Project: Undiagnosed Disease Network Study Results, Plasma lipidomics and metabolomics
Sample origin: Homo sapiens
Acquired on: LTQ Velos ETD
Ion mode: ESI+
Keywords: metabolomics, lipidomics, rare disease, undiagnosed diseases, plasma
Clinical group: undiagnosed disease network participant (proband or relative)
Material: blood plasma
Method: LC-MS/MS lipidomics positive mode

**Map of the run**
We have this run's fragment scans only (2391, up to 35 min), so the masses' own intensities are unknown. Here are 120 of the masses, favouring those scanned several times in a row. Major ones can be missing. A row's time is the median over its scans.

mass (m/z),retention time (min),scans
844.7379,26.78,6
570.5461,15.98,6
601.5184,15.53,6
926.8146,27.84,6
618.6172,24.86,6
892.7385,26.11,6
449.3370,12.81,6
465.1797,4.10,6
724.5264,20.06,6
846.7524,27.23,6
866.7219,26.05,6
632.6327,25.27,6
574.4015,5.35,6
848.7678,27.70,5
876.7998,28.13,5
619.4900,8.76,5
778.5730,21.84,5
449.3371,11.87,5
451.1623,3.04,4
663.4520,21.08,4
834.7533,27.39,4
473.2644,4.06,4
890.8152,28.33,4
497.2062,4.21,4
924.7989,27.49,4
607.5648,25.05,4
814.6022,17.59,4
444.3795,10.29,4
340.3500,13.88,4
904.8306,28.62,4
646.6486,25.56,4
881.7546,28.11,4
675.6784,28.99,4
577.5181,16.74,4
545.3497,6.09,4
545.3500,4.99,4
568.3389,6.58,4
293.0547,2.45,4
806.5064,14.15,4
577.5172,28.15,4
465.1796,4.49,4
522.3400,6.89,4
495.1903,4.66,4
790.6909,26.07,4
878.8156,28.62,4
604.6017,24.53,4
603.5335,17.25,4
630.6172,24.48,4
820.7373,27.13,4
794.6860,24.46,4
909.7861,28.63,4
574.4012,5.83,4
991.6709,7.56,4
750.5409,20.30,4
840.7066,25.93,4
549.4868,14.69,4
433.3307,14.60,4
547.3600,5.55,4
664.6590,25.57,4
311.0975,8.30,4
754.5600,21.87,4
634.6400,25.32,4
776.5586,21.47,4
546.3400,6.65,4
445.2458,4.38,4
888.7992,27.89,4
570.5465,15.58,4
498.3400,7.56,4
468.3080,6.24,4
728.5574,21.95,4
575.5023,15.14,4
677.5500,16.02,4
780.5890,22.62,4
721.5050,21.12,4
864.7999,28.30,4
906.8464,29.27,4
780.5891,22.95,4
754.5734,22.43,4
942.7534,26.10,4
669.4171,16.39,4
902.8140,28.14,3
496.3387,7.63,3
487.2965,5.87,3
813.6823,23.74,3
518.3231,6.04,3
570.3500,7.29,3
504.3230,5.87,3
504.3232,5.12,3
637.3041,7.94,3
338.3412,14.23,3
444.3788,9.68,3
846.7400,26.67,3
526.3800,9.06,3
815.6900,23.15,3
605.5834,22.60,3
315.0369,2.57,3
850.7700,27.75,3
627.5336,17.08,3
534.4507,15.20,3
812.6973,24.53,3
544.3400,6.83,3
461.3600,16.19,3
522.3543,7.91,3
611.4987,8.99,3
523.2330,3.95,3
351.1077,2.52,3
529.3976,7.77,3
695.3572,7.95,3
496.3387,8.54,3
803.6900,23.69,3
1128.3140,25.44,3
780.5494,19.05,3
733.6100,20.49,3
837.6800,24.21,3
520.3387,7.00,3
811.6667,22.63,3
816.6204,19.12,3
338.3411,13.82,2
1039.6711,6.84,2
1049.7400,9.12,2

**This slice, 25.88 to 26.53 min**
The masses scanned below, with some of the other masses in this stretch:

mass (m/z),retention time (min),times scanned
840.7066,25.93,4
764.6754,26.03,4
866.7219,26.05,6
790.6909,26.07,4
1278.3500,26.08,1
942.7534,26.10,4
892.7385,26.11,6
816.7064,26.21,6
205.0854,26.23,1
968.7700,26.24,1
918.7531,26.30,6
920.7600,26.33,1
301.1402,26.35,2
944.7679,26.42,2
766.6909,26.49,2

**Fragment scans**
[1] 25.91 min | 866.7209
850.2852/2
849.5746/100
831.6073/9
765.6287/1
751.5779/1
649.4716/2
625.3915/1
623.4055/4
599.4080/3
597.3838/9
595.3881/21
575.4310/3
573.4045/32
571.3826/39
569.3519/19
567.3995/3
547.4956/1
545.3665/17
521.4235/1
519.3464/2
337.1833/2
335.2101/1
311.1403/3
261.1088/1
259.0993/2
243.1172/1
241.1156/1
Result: Tentative composition C55H96NO6+. A better scan would help confirm this. Some main peaks are unassigned, so the spectrum may be mixed.

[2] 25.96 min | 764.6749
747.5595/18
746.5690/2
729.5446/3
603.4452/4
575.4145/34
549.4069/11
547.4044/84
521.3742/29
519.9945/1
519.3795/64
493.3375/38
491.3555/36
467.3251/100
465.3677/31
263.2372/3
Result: Tentative composition C47H90NO6+. Some main peaks are unassigned, so the spectrum may be mixed.

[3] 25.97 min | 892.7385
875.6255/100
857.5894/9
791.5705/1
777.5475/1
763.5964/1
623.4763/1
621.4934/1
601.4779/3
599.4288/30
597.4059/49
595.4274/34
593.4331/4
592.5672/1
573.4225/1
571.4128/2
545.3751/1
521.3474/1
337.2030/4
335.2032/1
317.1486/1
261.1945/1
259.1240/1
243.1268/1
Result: Ion formula C57H98NO6+; adduct and structure open. A better scan would help confirm this.

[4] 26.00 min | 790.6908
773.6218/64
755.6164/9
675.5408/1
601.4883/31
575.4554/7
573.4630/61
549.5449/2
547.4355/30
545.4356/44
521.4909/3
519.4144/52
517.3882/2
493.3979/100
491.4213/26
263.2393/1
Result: Tentative composition C49H92NO6+. Some main peaks are unassigned, so the spectrum may be mixed.

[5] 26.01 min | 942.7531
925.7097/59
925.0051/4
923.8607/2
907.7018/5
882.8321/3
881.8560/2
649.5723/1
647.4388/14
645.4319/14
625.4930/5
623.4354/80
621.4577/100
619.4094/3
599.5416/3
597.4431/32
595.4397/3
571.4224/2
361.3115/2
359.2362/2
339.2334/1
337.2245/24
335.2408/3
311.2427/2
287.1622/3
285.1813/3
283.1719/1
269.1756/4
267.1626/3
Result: Tentative composition C61H100NO6+.

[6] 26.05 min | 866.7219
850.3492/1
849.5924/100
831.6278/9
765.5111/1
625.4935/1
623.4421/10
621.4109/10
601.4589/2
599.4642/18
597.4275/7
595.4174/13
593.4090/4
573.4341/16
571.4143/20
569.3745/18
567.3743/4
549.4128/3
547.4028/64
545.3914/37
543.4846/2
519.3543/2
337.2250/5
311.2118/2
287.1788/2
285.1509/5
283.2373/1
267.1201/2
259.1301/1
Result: Tentative composition C55H96NO6+. Some main peaks are unassigned, so the spectrum may be mixed.

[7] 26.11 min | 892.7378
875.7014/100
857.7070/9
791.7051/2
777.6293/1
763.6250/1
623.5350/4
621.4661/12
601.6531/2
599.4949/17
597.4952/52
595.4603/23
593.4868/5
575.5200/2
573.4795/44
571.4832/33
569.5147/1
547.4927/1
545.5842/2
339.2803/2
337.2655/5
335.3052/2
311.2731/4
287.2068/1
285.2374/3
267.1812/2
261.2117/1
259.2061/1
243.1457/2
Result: Ion formula C57H98NO6+; adduct and structure open.

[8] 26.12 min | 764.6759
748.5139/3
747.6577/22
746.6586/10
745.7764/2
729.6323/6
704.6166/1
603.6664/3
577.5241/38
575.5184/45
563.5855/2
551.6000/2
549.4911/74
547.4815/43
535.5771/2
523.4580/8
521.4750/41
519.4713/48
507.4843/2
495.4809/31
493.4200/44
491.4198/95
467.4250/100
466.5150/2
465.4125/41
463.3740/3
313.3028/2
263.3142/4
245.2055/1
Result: Tentative composition C47H90NO6+.

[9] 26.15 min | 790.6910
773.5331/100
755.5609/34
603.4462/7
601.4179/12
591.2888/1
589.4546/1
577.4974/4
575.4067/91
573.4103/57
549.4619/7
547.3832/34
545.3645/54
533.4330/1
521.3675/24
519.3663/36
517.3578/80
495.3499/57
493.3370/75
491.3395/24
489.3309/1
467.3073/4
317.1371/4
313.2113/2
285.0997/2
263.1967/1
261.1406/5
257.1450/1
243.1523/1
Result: Tentative composition C49H92NO6+. Some main peaks are unassigned, so the spectrum may be mixed.

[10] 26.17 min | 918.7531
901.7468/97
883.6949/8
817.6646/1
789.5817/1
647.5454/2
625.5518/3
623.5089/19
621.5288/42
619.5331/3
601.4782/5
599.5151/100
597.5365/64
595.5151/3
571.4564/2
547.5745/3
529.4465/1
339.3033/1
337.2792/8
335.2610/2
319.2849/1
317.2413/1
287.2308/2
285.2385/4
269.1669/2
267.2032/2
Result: Tentative composition C59H100NO6+. A better scan would help confirm this.

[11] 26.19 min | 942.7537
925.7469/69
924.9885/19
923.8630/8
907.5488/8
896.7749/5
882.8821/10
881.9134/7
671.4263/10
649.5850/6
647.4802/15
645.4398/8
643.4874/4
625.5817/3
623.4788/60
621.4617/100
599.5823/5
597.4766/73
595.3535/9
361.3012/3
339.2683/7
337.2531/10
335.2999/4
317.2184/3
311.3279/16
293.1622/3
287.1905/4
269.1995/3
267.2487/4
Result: Tentative composition C61H100NO6+.

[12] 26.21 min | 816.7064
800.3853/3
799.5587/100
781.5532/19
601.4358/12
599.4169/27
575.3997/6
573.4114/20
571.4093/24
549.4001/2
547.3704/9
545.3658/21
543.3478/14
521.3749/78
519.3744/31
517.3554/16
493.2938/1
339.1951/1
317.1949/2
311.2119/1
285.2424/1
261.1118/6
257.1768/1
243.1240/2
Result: Tentative composition C51H94NO6+. Some main peaks are unassigned, so the spectrum may be mixed.

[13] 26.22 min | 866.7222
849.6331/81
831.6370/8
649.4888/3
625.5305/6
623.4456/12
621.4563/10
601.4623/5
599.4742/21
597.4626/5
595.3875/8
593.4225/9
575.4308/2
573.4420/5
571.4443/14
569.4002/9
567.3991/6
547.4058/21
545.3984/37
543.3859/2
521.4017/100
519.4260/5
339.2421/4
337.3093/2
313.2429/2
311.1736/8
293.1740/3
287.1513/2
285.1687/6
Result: Tentative composition C55H96NO6+. Some main peaks are unassigned, so the spectrum may be mixed.

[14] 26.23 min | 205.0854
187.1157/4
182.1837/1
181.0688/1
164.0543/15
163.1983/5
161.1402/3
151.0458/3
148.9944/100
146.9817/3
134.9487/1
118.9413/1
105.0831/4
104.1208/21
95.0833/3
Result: Tentative composition C12H13O3+. A better scan would help confirm this. Some main peaks are unassigned, so the spectrum may be mixed.

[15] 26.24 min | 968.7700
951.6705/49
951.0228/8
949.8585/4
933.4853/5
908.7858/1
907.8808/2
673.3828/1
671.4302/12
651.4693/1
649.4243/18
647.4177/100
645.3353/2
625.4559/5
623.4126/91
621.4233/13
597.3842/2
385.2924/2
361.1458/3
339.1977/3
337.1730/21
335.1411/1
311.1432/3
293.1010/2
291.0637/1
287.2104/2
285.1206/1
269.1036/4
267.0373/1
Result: Tentative composition C63H102NO6+. A better scan would help confirm this.

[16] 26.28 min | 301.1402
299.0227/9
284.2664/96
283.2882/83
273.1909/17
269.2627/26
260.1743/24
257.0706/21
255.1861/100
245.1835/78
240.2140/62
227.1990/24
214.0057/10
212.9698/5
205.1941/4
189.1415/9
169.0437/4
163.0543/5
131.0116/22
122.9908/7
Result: Tentative composition C16H22NaO4+. A better scan would help confirm this.

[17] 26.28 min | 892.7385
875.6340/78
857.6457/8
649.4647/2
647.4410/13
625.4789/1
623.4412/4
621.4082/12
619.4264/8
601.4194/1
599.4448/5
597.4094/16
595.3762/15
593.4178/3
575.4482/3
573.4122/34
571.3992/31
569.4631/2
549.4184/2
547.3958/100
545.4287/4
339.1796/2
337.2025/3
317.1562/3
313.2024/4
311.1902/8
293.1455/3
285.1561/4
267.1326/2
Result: Tentative composition C57H98NO6+. A better scan would help confirm this.

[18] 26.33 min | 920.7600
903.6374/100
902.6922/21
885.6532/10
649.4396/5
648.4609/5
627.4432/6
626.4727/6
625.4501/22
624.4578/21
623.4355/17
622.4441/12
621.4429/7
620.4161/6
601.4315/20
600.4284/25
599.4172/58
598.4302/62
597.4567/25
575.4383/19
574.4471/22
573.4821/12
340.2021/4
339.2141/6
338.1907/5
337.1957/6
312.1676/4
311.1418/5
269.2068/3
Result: Tentative composition C59H100NO6+. What was isolated is the M+2 isotope of that ion.

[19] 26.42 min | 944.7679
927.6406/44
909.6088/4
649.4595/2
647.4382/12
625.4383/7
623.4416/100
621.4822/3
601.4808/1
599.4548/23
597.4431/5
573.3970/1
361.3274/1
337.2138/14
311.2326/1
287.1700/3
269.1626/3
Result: Ion formula C61H102NO6+; adduct and structure open. Some main peaks are unassigned, so the spectrum may be mixed.

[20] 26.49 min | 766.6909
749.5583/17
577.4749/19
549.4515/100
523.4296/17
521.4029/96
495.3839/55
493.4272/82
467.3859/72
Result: Tentative composition C47H92NO6+. Some main peaks are unassigned, so the spectrum may be mixed.

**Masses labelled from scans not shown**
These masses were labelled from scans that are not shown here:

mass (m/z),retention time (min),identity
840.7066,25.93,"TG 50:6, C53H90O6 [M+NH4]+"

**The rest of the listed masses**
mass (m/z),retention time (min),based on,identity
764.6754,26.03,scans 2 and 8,tentatively C47H90NO6+ (the spectrum may be mixed)
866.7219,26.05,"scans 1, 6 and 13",tentatively C55H96NO6+ (the spectrum may be mixed)
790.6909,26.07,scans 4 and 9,tentatively C49H92NO6+ (the spectrum may be mixed)
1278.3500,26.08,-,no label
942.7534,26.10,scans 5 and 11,tentatively C61H100NO6+
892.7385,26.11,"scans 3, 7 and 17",probably C57H98NO6+
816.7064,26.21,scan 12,tentatively C51H94NO6+ (the spectrum may be mixed)
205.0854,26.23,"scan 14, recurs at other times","tentatively C12H13O3+ (the spectrum may be mixed) (perhaps background, or a peak's tail)"
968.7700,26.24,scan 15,tentatively C63H102NO6+
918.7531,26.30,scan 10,tentatively C59H100NO6+
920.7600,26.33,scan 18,perhaps an isotope peak of C59H100NO6+
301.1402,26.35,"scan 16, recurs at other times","tentatively C16H22NaO4+ (perhaps background, or a peak's tail)"
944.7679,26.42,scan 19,probably C61H102NO6+ (the spectrum may be mixed)
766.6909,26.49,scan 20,tentatively C47H92NO6+ (the spectrum may be mixed)